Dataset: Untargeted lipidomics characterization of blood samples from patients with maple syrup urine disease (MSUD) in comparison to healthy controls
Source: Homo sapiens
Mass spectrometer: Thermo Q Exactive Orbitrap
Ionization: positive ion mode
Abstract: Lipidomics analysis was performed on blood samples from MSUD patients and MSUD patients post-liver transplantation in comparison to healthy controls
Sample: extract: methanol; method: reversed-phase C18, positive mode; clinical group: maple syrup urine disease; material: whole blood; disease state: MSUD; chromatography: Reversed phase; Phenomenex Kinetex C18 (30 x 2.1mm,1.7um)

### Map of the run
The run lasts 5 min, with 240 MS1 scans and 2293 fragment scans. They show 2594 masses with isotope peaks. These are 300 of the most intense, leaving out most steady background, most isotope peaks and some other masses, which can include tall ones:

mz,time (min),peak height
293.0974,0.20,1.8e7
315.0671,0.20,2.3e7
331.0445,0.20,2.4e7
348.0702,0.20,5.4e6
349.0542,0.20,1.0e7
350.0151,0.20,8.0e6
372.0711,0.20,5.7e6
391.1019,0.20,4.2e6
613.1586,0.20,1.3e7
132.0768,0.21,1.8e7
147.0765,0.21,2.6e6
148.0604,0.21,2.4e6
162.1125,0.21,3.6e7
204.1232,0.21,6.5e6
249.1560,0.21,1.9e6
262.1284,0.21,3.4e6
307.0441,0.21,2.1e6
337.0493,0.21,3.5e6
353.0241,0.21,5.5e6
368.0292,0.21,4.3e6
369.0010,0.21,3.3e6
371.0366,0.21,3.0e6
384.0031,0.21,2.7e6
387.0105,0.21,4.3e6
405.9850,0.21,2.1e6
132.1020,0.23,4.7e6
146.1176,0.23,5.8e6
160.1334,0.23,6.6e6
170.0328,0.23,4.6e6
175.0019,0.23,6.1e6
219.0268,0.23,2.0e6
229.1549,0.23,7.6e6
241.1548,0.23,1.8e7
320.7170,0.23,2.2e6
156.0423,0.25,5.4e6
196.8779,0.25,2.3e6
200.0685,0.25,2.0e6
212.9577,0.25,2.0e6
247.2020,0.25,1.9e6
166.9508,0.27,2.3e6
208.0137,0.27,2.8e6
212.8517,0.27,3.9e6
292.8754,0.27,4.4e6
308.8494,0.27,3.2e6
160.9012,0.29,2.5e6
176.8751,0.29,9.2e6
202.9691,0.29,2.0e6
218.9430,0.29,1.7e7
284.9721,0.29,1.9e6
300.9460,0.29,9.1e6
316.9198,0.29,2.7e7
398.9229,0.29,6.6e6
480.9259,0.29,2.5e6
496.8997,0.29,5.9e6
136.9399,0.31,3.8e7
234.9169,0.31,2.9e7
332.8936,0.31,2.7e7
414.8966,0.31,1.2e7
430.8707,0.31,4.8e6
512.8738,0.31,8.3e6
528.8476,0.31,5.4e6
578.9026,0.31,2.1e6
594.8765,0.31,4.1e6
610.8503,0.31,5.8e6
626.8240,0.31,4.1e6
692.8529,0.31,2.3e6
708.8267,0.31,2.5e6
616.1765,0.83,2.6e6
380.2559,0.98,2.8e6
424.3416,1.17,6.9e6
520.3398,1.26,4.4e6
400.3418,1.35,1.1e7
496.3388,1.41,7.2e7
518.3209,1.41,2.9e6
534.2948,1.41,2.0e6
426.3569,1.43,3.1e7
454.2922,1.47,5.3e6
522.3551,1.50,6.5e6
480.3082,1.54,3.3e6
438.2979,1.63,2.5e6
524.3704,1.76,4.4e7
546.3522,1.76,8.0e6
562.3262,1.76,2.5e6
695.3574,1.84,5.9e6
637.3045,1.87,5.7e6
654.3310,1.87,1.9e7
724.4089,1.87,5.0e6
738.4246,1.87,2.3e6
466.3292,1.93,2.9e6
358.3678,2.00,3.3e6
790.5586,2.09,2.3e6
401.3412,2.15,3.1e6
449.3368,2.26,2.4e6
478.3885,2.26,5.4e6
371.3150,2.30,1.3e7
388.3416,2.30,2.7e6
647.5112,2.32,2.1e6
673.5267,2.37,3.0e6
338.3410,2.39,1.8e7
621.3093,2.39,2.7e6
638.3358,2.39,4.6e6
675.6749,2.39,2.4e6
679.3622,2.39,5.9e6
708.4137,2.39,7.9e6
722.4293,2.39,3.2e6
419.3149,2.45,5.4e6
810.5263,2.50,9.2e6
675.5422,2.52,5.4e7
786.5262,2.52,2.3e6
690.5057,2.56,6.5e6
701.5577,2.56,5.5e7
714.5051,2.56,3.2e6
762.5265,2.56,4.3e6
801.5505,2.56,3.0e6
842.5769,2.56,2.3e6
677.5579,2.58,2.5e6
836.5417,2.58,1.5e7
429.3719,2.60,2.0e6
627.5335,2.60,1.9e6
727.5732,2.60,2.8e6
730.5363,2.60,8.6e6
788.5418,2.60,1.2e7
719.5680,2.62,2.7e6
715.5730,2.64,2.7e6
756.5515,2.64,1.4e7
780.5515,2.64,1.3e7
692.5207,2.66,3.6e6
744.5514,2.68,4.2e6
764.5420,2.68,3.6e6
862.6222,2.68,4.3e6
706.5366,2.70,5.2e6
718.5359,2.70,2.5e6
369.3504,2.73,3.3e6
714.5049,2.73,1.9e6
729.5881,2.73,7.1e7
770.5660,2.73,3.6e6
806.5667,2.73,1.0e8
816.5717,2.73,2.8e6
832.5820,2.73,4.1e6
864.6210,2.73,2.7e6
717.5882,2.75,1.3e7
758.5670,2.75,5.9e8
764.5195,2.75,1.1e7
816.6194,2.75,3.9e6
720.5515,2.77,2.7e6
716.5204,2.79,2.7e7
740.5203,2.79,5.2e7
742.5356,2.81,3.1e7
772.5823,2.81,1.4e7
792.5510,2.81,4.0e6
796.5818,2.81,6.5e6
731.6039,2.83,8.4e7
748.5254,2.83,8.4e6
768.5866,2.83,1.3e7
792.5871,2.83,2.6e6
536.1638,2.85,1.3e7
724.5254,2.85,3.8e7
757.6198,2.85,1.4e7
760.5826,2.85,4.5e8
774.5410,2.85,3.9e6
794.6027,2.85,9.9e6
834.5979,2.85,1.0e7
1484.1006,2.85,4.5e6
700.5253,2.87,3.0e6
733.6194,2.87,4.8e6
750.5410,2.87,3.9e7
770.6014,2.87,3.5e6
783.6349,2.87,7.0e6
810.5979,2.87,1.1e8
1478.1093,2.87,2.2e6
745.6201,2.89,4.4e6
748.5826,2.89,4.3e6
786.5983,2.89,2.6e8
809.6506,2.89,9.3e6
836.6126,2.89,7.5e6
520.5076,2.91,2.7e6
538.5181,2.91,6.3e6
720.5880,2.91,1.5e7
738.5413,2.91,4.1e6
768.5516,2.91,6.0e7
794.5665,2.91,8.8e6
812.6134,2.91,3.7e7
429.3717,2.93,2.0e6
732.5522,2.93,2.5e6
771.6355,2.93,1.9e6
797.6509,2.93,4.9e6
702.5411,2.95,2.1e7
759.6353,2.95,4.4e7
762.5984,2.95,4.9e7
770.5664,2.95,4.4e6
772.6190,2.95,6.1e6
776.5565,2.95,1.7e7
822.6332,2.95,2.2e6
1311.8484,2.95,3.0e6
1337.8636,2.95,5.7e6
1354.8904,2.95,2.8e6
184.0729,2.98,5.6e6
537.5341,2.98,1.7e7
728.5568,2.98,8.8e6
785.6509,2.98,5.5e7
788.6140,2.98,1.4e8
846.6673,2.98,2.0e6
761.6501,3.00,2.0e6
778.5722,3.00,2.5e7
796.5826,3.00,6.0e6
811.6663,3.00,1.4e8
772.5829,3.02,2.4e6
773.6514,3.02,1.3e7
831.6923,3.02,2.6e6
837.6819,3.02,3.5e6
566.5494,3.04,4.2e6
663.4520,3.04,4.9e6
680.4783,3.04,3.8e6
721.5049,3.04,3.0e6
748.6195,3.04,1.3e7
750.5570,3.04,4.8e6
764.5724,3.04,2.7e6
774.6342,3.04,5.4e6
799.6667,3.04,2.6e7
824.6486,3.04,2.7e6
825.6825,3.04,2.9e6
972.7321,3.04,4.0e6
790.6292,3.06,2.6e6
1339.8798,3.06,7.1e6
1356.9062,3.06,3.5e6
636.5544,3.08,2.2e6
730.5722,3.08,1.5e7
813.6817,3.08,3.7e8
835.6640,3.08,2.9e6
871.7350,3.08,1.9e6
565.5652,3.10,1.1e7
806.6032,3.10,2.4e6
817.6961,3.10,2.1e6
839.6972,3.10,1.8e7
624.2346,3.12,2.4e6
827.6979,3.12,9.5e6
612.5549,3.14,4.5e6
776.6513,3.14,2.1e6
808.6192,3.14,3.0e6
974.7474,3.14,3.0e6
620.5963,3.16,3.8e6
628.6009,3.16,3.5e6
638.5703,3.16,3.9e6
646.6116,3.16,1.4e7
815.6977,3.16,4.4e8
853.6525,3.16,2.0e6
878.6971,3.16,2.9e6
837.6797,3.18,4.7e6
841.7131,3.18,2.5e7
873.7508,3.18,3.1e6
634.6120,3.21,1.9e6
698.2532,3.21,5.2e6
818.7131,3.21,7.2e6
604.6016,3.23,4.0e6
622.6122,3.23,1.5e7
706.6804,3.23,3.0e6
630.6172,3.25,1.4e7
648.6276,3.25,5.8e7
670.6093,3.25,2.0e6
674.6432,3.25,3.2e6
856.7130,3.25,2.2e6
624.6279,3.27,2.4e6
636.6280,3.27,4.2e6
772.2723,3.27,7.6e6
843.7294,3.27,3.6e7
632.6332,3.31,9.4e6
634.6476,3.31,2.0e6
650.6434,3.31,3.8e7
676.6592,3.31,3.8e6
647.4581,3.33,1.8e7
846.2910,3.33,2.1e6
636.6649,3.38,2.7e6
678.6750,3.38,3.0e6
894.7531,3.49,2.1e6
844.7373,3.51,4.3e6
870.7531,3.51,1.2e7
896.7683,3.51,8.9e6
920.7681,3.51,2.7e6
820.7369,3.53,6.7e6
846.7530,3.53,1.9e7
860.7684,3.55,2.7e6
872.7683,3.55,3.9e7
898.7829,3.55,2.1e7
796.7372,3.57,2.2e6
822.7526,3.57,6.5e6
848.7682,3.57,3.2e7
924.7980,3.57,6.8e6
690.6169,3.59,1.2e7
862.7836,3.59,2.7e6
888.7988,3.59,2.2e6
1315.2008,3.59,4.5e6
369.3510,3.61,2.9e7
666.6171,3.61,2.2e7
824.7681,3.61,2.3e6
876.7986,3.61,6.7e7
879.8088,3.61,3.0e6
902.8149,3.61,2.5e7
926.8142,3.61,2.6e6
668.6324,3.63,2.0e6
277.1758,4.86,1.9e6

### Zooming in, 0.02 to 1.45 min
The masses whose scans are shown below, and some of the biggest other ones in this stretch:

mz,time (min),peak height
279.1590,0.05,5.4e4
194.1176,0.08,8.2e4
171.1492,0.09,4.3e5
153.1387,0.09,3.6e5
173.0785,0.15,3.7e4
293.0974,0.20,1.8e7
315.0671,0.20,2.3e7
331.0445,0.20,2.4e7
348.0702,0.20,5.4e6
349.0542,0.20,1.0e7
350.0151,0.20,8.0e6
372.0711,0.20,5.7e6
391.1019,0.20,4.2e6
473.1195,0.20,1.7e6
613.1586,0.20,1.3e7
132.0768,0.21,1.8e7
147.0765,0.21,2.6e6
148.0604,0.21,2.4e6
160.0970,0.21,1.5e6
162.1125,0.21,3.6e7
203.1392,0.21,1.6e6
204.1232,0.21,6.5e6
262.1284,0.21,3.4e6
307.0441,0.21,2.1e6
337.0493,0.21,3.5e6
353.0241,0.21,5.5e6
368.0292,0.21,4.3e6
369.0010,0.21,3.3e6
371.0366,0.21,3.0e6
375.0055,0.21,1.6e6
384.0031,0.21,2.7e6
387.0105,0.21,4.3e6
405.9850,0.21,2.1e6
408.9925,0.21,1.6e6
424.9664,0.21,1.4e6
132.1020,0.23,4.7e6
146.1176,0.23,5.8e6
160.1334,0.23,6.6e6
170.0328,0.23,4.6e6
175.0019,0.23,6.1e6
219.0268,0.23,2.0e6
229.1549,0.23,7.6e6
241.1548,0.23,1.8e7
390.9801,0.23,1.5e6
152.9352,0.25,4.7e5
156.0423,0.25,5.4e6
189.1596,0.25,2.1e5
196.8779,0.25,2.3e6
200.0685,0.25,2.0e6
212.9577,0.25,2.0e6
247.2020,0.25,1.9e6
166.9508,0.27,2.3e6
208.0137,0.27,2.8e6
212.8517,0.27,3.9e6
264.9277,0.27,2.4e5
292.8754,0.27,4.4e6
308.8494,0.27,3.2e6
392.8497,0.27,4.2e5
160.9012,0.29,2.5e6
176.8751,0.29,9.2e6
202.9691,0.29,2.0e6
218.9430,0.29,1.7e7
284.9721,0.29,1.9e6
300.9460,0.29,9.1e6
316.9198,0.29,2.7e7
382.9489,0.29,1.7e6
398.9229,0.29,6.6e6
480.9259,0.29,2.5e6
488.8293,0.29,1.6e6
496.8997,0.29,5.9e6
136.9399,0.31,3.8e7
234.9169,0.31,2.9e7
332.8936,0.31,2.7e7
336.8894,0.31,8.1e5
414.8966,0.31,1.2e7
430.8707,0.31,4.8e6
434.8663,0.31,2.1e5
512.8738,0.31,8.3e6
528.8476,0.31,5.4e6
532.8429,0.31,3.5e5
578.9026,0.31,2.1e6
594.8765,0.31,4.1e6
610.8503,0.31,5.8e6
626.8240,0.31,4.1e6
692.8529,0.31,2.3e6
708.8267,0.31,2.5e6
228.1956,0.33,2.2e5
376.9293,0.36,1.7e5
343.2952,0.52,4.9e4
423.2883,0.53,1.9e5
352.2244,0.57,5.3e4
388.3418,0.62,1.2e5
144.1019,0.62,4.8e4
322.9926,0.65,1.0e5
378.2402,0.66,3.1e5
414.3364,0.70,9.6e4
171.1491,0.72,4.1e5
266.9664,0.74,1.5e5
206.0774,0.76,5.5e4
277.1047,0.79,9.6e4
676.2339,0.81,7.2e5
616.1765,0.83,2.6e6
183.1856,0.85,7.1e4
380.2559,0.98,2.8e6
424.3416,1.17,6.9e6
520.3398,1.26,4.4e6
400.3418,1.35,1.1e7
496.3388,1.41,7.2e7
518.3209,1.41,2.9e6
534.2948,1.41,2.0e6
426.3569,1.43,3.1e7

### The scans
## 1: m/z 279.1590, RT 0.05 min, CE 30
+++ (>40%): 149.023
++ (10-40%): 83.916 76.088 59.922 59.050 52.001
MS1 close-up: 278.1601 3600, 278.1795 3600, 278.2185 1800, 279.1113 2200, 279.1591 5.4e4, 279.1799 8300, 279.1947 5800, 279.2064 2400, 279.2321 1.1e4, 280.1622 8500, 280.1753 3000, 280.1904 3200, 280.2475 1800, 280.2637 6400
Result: Composition C16H23O4+; not identified further. Estimated probability 0.97. Likely class: Benzene and substituted derivatives.
Annotated peaks:
- 149.023 C8H5O3+
- 59.050 C3H7O+
Chance of each structure for C16H22O4 [M+H]+:
- Diisobutyl phthalate, CC(C)COC(=O)c1ccccc1C(=O)OCC(C)C: 15%
- Octyl hydrogen phthalate, CCCCCCCCOC(=O)c1ccccc1C(=O)O: 5%
- Dibutyl phthalate, CCCCOC(=O)c1ccccc1C(=O)OCCCC: 5%
- not listed: 75%

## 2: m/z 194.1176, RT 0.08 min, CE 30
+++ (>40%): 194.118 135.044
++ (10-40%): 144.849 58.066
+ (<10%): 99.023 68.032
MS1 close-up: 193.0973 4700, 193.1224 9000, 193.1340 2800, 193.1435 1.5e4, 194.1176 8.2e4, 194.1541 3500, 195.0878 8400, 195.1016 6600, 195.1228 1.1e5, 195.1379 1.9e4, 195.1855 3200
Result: Precursor loses C3H9N to 135.044.

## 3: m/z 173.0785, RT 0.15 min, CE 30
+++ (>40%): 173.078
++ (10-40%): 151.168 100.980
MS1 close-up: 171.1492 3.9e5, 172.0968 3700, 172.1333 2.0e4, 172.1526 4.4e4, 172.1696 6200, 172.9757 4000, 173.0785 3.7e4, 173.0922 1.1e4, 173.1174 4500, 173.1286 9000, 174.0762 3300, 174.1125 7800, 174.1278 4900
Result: Best ion formula, uncertain: C6H14NaO4+. This ion alone may not settle the call.

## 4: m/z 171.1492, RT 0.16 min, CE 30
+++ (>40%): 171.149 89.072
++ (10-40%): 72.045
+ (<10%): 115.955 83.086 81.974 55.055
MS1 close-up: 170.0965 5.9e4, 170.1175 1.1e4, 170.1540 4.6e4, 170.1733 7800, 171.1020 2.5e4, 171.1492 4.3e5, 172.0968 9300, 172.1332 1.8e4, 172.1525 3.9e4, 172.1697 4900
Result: Likely formula C9H18N2O ([M+H]+, ion C9H19N2O+). Estimated probability 0.90.
Annotated peaks:
- 171.149 C9H19N2O+ (precursor)
- 89.072 C3H9N2O+ (C6H10 lost)
- 83.086 C6H11+ (C3H8N2O lost)
- 72.045 C3H6NO+ (C6H13N lost)
Chance of each structure for C9H18N2O [M+H]+:
- 3-Cyclohexyl-1,1-dimethylurea, CN(C)C(=O)NC1CCCCC1: 28%
- not listed: 72%

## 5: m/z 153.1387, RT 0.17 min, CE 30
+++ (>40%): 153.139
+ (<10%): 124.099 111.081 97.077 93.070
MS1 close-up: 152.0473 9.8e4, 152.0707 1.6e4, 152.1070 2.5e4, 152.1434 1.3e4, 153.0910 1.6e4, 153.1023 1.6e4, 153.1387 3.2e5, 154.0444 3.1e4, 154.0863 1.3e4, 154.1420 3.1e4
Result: Composition C9H17N2+; not identified further. Estimated probability 0.96.
Annotated peaks:
- 153.139 C9H17N2+ (precursor)
- 97.077 C5H9N2+ (C4H8 lost)
- 93.070 C7H9+ (C2H8N2 lost)

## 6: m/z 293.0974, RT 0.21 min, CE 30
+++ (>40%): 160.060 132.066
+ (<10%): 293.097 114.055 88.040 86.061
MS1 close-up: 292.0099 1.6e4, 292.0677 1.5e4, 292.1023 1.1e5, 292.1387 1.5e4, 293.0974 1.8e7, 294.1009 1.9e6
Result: [M+H]+ of EDTA (C10H16N2O8); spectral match. O=C(O)CN(CCN(CC(=O)O)CC(=O)O)CC(=O)O.
Annotated peaks:
- 293.097 C10H17N2O8+ (precursor)
- 160.060 C6H10NO4+ (piece *CCN(CC(=O)O)CC(=O)O)
- 132.066 C5H10NO3+
- 114.055 C5H8NO2+
- 88.040 C3H6NO2+
- 86.061 C4H8NO+

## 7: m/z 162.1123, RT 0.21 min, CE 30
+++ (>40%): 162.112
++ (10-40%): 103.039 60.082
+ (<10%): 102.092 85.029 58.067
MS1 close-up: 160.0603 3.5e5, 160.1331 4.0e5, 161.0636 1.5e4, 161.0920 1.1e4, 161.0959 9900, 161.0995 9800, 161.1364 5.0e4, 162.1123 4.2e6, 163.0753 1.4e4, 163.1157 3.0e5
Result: Composition C7H16NO3+; not identified further. Estimated probability 1.00.
Annotated peaks:
- 162.112 C7H16NO3+ (precursor)
- 103.039 C4H7O3+ (C3H9N lost)
- 102.092 C5H12NO+ (C2H4O2 lost)
- 85.029 C4H5O2+
- 60.082 C3H10N+

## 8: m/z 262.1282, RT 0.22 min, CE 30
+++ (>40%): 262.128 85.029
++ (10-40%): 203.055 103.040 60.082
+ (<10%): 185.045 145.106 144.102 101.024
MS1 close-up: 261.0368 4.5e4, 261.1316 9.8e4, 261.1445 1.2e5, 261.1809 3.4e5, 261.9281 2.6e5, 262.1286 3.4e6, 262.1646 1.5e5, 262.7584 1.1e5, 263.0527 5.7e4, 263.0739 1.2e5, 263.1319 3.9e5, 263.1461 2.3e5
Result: CAR 4:1;O2, C11H19NO6, [M+H]+ (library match). Belongs to acylcarnitine.
Annotated peaks:
- 262.128 C11H20NO6+ (precursor)
- 203.055 C8H11O6+ (C3H9N lost)
- 185.045 C8H9O5+
- 144.102 C7H14NO2+
- 103.040 C4H7O3+
- 101.024 C4H5O3+
- 85.029 C4H5O2+
- 60.082 C3H10N+

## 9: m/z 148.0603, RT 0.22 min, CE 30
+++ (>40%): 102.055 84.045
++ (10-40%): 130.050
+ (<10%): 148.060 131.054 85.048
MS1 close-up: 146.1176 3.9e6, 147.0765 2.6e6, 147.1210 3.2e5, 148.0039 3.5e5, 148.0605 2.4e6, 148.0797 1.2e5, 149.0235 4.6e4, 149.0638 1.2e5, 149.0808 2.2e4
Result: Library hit: glutamic acid; C5H9NO4; [M+H]+; NC(CCC(=O)O)C(=O)O. (Organic acids and derivatives / Carboxylic acids and derivatives).
Annotated peaks:
- 148.060 C5H10NO4+ (precursor)
- 130.050 C5H8NO3+ (H2O lost)
- 102.055 C4H8NO2+ (CH2O2 lost)
- 84.045 C4H6NO+ (CH2O2 + H2O lost)

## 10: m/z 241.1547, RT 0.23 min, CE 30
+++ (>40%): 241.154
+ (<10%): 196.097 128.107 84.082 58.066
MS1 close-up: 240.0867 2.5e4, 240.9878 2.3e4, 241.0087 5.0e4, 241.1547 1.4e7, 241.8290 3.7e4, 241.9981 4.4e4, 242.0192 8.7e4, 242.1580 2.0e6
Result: Composition C12H21N2O3+; not identified further. Estimated probability 0.96.
Annotated peaks:
- 241.154 C12H21N2O3+ (precursor)
- 196.097 C10H14NO3+ (C2H7N lost)
- 128.107 C7H14NO+
- 84.082 C5H10N+
- 58.066 C3H8N+

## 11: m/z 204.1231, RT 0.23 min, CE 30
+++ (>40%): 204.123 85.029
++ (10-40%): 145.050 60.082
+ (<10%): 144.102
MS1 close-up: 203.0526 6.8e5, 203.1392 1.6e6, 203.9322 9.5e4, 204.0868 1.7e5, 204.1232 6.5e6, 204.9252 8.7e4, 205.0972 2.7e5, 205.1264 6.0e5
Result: Composition C9H18NO4+; not identified further. Estimated probability 1.00. Likely class: Carboxylic acids and derivatives.
Annotated peaks:
- 204.123 C9H18NO4+ (precursor)
- 145.050 C6H9O4+ (C3H9N lost)
- 144.102 C7H14NO2+ (C2H4O2 lost)
- 85.029 C4H5O2+
- 60.082 C3H10N+

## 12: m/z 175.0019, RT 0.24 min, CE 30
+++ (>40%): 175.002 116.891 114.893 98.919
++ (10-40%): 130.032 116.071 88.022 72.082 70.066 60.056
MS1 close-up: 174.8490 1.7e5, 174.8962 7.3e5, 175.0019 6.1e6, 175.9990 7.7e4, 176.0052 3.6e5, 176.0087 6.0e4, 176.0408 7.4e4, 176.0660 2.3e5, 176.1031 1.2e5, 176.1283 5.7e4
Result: No annotation.

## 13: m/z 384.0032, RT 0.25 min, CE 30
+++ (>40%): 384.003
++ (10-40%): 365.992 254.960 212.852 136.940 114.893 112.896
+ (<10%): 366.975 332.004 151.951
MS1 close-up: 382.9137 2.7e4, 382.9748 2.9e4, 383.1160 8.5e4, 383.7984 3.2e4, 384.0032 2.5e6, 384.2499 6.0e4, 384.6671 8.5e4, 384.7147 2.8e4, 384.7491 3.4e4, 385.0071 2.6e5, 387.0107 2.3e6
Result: Likely inorganic or metal-containing ion. Estimated probability 0.65.

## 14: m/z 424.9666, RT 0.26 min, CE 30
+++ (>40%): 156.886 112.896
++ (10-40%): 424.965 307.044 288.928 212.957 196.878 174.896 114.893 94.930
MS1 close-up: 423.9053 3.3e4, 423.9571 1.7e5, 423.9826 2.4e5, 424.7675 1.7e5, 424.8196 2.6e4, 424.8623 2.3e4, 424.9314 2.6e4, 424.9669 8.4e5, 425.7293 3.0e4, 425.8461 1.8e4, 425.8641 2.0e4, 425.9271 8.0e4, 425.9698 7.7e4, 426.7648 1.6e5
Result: Likely inorganic or metal-containing ion. Estimated probability 0.65.

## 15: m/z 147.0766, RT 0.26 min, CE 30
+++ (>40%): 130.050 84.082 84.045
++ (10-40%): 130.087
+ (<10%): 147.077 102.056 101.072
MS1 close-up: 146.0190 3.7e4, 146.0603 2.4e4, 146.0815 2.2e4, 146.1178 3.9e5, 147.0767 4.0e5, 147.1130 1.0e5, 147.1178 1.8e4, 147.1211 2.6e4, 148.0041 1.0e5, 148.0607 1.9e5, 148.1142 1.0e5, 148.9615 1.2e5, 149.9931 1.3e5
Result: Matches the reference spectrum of Glutamine. Formula C5H10N2O3, ion [M+H]+, structure NC(=O)CCC(N)C(=O)O. Compound class: Organic acids and derivatives / Carboxylic acids and derivatives.
Annotated peaks:
- 147.077 C5H11N2O3+ (precursor)
- 130.050 C5H8NO3+ (NH3 lost)
- 102.056 C4H8NO2+ (CH3NO lost)
- 101.072 C4H9N2O+ (CH2O2 lost)
- 84.045 C4H6NO+ (CH5NO2 lost)

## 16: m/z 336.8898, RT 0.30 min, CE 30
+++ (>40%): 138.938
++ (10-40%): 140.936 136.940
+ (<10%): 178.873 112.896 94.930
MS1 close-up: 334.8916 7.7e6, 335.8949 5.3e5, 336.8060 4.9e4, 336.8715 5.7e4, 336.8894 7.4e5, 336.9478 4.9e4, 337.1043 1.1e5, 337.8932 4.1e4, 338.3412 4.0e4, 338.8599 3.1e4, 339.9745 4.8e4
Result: Likely inorganic or metal-containing ion. Estimated probability 0.80.

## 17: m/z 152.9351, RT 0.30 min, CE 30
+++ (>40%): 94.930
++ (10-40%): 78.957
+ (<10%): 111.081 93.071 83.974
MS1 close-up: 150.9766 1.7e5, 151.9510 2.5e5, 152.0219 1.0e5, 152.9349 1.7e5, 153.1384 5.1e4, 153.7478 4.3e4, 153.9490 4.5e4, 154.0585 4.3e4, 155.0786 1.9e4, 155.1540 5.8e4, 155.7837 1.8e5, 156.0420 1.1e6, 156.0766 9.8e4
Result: Likely inorganic or metal-containing ion. Estimated probability 0.65.

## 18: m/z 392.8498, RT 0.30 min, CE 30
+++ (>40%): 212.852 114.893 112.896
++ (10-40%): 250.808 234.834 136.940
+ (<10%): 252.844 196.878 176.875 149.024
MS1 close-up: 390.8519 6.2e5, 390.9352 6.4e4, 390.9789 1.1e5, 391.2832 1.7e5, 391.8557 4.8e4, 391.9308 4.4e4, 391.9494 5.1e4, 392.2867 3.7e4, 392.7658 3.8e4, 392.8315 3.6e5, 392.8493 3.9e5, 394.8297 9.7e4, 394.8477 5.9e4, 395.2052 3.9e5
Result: Likely inorganic or metal-containing ion. Estimated probability 0.65. The spectrum may be mixed.

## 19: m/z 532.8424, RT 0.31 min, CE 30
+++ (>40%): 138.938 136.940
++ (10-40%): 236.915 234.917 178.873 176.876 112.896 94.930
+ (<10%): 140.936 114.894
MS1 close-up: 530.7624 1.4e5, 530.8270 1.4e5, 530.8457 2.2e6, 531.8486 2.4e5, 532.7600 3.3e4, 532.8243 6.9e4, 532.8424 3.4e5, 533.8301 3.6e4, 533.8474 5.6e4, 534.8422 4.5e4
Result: Likely inorganic or metal-containing ion. Estimated probability 0.80.

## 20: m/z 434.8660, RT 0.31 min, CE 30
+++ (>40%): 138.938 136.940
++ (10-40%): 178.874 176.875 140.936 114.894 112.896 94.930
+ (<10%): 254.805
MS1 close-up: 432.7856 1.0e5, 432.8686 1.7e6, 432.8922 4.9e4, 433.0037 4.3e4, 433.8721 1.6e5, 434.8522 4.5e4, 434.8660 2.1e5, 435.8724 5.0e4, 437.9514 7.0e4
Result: Likely inorganic or metal-containing ion. Estimated probability 0.80.

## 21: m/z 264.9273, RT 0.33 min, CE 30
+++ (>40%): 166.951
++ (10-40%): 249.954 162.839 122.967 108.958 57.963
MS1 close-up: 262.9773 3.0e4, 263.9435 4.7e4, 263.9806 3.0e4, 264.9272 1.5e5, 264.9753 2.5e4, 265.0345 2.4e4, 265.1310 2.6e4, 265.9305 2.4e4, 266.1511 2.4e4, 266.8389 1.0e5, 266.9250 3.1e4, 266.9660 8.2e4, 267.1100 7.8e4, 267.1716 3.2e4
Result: Likely inorganic or metal-containing ion. Estimated probability 0.65.

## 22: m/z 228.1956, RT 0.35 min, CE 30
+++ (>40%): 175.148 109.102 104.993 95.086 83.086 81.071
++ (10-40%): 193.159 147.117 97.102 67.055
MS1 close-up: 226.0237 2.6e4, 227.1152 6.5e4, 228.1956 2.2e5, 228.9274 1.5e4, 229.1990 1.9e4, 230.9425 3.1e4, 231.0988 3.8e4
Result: Composition C13H26NO2+; not identified further. Estimated probability 1.00.
Annotated peaks:
- 193.159 C13H21O+ (H2O + NH3 lost)
- 175.148 C13H19+ (2 H2O + NH3 lost)
- 147.117 C11H15+
- 109.102 C8H13+
- 97.102 C7H13+
- 95.086 C7H11+
- 83.086 C6H11+
- 81.071 C6H9+
- 67.055 C5H7+

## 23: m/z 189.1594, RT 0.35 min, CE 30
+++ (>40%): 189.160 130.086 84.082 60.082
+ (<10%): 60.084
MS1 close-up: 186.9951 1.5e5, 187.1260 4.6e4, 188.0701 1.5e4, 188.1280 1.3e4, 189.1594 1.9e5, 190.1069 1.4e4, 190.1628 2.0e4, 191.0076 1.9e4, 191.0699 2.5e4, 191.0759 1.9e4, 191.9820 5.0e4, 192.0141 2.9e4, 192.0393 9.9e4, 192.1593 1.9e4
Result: Composition C9H21N2O2+; not identified further. Estimated probability 1.00. Likely class: Carboxylic acids and derivatives.
Annotated peaks:
- 189.160 C9H21N2O2+ (precursor)
- 130.086 C6H12NO2+ (C3H9N lost)
- 84.082 C5H10N+
- 60.082 C3H10N+

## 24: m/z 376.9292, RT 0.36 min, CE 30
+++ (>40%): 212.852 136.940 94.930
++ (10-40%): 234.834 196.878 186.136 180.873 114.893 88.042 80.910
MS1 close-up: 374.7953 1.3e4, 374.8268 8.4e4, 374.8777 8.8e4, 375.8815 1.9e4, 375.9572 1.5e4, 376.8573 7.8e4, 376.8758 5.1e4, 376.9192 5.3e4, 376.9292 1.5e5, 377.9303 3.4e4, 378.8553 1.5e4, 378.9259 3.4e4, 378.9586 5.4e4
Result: Likely inorganic or metal-containing ion. Estimated probability 0.80. The spectrum may be mixed.

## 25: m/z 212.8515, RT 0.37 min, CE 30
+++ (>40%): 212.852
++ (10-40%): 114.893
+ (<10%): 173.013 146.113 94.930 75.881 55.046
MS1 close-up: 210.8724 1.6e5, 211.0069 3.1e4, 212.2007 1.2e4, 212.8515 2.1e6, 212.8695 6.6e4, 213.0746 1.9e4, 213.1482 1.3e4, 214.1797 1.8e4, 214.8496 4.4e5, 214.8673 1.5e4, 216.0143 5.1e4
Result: Likely inorganic or metal-containing ion. Estimated probability 0.65.

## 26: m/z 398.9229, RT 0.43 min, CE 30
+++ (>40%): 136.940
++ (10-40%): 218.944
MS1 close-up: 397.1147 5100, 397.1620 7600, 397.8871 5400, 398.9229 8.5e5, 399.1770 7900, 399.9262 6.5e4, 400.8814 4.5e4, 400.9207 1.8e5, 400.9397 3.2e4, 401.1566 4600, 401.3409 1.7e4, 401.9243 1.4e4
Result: Likely inorganic or metal-containing ion. A better scan would help confirm this. Estimated probability 0.78.

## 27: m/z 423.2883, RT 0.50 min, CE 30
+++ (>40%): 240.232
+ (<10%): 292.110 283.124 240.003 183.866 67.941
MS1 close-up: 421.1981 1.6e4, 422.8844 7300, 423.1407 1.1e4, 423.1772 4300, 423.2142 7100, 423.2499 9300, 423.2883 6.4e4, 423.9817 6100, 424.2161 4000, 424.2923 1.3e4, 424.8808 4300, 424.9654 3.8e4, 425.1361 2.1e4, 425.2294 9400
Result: Tentatively CCCCCCCCCCCC(=O)NCCC[N+](C)(C)CC(O)CS(=O)(=O)[O-] or a related isomer (C20H42N2O5S, [M+H]+). Estimated probability 0.67.
Annotated peaks:
- 240.232 C15H30NO+

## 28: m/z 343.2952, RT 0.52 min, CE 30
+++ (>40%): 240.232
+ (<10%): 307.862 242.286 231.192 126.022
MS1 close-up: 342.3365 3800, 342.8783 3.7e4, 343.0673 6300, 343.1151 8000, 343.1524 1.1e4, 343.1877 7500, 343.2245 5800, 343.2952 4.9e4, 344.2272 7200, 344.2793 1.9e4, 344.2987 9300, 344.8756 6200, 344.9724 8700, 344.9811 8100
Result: Composition C19H39N2O3+; not identified further. Estimated probability 0.96.
Annotated peaks:
- 242.286 C16H36N+
- 240.232 C15H30NO+

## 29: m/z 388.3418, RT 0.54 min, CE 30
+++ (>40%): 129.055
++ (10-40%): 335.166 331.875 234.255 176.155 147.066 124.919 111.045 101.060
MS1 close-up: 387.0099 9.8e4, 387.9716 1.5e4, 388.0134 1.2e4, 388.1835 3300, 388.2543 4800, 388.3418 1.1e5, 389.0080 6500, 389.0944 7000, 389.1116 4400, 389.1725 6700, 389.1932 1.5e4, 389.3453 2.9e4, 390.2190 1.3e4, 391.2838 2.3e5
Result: Likely formula C22H42O4 ([M+NH4]+, ion C22H46NO4+). Estimated probability 0.93. Likely class: Fatty Acyls.
Annotated peaks:
- 147.066 C6H11O4+
- 129.055 C6H9O3+
- 111.045 C6H7O2+
- 101.060 C5H9O2+

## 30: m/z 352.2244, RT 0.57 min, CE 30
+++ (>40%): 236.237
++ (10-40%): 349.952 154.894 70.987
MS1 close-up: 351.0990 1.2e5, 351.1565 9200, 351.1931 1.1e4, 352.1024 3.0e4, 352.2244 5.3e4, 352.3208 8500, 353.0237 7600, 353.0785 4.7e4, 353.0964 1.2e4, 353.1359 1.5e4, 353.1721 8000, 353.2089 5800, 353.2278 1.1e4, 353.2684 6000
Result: Best ion formula, uncertain: C16H35NO5P+.

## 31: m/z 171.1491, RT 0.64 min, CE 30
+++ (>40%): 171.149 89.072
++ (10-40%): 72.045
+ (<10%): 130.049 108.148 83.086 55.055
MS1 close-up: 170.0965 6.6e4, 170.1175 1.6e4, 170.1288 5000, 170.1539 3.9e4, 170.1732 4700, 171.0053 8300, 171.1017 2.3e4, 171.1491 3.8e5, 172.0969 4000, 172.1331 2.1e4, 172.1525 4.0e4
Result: Likely formula C9H18N2O ([M+H]+, ion C9H19N2O+). Estimated probability 0.90.
Annotated peaks:
- 171.149 C9H19N2O+ (precursor)
- 89.072 C3H9N2O+ (C6H10 lost)
- 83.086 C6H11+ (C3H8N2O lost)
- 72.045 C3H6NO+ (C6H13N lost)
- 55.055 C4H7+
Chance of each structure for C9H18N2O [M+H]+:
- 3-Cyclohexyl-1,1-dimethylurea, CN(C)C(=O)NC1CCCCC1: 28%
- not listed: 72%

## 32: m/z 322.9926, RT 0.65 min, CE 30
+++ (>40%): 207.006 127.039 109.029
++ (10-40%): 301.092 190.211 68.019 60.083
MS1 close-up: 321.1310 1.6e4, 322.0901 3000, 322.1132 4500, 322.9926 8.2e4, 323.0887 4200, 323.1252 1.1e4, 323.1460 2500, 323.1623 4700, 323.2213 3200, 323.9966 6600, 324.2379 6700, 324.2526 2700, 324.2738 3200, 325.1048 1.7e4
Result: Composition C6H13O11P2+; not identified further. Estimated probability 0.99. Likely class: Organooxygen compounds.
Annotated peaks:
- 127.039 C6H7O3+
- 109.029 C6H5O2+

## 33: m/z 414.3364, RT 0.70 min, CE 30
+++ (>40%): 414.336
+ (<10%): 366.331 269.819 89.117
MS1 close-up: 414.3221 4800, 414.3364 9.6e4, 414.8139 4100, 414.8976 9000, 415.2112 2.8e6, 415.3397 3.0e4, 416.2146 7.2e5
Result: Best ion formula, uncertain: C27H44NO2+.

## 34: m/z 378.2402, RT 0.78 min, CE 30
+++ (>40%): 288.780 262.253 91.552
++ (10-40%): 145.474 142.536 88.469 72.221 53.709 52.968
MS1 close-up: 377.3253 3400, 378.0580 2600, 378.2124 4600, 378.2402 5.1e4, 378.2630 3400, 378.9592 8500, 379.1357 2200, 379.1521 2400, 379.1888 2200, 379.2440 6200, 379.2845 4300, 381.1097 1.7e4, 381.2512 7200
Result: Composition C18H37NO5P+; not identified further. A better scan would help confirm this. Much of the strong signal is not assigned to this ion.

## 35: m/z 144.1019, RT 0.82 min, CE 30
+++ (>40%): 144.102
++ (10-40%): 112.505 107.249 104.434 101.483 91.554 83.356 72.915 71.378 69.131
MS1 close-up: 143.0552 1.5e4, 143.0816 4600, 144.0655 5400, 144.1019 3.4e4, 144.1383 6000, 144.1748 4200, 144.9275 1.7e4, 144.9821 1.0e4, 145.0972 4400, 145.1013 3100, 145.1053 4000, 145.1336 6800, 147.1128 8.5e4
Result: Composition C7H14NO2+; not identified further. A better scan would help confirm this. Much of the strong signal is not assigned to this ion.

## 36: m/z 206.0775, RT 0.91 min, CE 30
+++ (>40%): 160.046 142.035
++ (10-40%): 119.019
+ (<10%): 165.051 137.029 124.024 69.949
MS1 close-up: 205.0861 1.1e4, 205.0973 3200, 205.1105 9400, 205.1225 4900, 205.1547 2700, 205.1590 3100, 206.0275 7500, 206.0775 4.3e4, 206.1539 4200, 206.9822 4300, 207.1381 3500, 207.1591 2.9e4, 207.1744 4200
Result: Likely magnesium adduct ion: MgC8H12N3O2+. Estimated probability 0.76.

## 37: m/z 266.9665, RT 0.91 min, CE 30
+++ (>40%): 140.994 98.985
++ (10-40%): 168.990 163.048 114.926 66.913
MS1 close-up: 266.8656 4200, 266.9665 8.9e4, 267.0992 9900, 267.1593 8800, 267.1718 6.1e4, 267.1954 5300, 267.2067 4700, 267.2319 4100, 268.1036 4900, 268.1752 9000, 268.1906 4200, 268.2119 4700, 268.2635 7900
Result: [M+H]+ of C3H8O10P2; best candidate, uncertain: 2,3-Bisphosphoglyceric acid, O=C(O)C(COP(=O)(O)O)OP(=O)(O)O. A better scan would help confirm this. Estimated probability 0.53. The spectrum may be mixed.
Annotated peaks:
- 168.990 C3H6O6P+ (H3PO4 lost)
- 140.994 C2H6O5P+
- 98.985 H4O4P+
Chance of each structure for C3H8O10P2 [M+H]+:
- 2,3-Bisphosphoglyceric acid, O=C(O)C(COP(=O)(O)O)OP(=O)(O)O: 53%
- 1,3-Bisphosphoglyceric acid, O=C(OP(=O)(O)O)C(O)COP(=O)(O)O: 15%
- not listed: 32%

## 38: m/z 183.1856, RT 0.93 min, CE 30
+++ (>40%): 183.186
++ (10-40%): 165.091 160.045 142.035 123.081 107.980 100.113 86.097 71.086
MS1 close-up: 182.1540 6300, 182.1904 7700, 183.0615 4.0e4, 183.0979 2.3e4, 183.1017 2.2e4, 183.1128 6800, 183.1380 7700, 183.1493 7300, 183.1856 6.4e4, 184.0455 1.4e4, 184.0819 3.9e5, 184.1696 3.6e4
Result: Best ion formula, uncertain: C11H23N2+. This spectrum alone may not be enough to confirm it. The spectrum may be mixed.

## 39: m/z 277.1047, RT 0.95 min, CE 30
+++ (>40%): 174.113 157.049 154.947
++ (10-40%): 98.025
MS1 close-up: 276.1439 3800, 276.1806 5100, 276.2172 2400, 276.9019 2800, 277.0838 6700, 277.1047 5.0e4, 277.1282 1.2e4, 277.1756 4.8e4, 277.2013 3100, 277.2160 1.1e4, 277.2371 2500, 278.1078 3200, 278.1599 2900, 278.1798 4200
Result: Best ion formula, uncertain: C10H22KO6+. This ion alone may not settle the call. The spectrum may be mixed.

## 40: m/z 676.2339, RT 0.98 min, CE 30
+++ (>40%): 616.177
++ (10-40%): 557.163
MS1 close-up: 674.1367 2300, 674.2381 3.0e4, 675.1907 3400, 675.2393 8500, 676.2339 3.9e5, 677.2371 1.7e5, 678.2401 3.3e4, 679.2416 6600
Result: Ranked ion formulas (unconfirmed): C43H34NO7+, score 0.14.

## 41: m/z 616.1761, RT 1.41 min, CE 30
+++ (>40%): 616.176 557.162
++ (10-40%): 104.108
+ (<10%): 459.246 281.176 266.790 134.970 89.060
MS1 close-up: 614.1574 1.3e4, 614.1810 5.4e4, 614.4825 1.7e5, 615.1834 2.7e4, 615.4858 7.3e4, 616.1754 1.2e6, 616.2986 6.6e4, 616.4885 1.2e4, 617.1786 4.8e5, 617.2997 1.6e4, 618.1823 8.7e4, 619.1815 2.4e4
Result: No confident match or formula.

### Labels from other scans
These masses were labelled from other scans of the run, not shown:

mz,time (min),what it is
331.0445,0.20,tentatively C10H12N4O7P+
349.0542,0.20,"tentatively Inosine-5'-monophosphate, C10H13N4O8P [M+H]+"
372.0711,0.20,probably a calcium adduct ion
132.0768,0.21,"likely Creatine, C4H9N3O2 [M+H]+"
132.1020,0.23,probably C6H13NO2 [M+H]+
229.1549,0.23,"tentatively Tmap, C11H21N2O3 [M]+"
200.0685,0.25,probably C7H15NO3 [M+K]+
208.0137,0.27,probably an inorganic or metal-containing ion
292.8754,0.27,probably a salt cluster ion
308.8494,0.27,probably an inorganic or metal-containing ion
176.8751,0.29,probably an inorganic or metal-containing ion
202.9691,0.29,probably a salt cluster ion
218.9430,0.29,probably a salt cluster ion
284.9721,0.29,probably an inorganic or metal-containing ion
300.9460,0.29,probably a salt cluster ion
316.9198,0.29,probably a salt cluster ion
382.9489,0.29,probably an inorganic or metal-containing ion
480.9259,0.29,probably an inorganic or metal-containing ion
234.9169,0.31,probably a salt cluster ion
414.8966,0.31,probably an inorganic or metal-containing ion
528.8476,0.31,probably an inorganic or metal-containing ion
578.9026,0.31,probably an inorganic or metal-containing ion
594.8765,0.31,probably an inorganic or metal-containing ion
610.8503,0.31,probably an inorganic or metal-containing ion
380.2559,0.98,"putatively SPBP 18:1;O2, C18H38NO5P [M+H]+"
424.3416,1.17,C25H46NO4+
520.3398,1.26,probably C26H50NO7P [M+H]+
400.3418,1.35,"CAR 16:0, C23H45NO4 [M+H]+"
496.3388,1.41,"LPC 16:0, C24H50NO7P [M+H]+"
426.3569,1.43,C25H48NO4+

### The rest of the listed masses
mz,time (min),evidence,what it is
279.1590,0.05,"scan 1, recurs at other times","C16H23O4+ (perhaps background, or a peak's tail)"
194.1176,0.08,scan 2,unlabelled
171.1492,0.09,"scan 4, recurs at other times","probably C9H18N2O [M+H]+ (perhaps background, or a peak's tail)"
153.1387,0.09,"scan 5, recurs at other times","C9H17N2+ (perhaps background, or a peak's tail)"
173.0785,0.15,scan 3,tentatively C6H14NaO4+
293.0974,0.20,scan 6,"putatively EDTA, C10H16N2O8 [M+H]+, usually a lab contaminant"
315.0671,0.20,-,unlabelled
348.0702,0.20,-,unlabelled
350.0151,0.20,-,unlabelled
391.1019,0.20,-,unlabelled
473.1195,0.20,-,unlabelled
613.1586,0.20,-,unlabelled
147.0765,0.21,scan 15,"putatively Glutamine, C5H10N2O3 [M+H]+"
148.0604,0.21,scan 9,"putatively glutamic acid, C5H9NO4 [M+H]+"
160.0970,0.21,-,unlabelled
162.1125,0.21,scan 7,C7H16NO3+
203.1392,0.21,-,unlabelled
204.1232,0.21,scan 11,C9H18NO4+
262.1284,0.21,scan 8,"putatively CAR 4:1;O2, C11H19NO6 [M+H]+"
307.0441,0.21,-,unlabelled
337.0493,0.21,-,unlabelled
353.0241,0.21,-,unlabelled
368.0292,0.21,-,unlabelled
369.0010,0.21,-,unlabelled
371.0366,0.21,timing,probably [M+Na]+ of the molecule that gives 349.0542 (tentatively Inosine-5'-monophosphate)
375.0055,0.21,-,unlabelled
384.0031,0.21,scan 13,probably an inorganic or metal-containing ion
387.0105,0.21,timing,probably [M+K]+ of the molecule that gives 349.0542 (tentatively Inosine-5'-monophosphate)
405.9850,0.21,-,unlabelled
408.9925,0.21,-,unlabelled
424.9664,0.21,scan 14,probably an inorganic or metal-containing ion
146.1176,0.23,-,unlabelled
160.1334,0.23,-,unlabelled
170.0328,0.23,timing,probably [M+K]+ of the molecule that gives 132.0768 (likely Creatine)
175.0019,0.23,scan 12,unlabelled
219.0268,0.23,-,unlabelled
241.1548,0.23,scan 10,C12H21N2O3+
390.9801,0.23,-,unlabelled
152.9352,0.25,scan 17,probably an inorganic or metal-containing ion
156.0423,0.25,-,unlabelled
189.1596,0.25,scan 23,C9H21N2O2+
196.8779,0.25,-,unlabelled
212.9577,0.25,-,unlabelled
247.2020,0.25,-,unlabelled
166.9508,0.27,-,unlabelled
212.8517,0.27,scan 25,probably an inorganic or metal-containing ion
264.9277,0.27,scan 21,probably an inorganic or metal-containing ion
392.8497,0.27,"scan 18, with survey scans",probably an isotope peak of 390.8522
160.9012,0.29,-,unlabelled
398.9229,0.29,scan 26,probably an inorganic or metal-containing ion
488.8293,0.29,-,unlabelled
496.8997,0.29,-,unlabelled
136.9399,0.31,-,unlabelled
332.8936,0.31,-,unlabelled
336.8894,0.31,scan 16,probably an inorganic or metal-containing ion
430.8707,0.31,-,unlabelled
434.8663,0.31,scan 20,probably an inorganic or metal-containing ion
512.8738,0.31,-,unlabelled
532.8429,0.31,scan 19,probably an inorganic or metal-containing ion
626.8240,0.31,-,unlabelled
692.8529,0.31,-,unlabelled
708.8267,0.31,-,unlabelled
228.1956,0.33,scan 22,C13H26NO2+
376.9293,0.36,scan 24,probably an inorganic or metal-containing ion
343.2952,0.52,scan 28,C19H39N2O3+
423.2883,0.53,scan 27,"tentatively CCCCCCCCCCCC(=O)NCCC[N+](C)(C)CC(O)CS(=O)(=O)[O-] or an isomer, C20H42N2O5S [M+H]+, usually a lab contaminant"
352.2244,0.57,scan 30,tentatively C16H35NO5P+
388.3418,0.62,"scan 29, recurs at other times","probably C22H42O4 [M+NH4]+ (perhaps background, or a peak's tail)"
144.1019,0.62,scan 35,probably C7H14NO2+ (the spectrum may be mixed)
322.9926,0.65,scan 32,C6H13O11P2+
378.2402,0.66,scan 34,probably C18H37NO5P+ (the spectrum may be mixed)
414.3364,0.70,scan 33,tentatively C27H44NO2+
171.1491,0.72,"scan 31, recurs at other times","probably C9H18N2O [M+H]+ (perhaps background, or a peak's tail)"
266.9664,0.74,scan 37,"tentatively 2,3-Bisphosphoglyceric acid, C3H8O10P2 [M+H]+ (the spectrum may be mixed)"
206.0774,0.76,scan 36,probably a magnesium adduct ion
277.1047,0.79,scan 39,tentatively C10H22KO6+ (the spectrum may be mixed)
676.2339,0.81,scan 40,unlabelled
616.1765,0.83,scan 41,unlabelled
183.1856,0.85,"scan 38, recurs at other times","tentatively C11H23N2+ (the spectrum may be mixed) (perhaps background, or a peak's tail)"
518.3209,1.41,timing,probably [M+Na]+ of the molecule that gives 496.3388 (LPC 16:0)
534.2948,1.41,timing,probably [M+K]+ of the molecule that gives 496.3388 (LPC 16:0)

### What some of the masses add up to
- At 0.20 min, 3 masses probably come from one molecule, tentatively Inosine-5'-monophosphate (C10H13N4O8P): 349.0542 [M+H]+, 371.0366 [M+Na]+ and 387.0105 [M+K]+.
- At 0.21 min, 2 masses probably come from one molecule, likely Creatine (C4H9N3O2): 132.0768 [M+H]+ and 170.0328 [M+K]+.
- At 1.41 min, 3 masses probably come from one molecule, LPC 16:0 (C24H50NO7P): 496.3388 [M+H]+, 518.3209 [M+Na]+ and 534.2948 [M+K]+.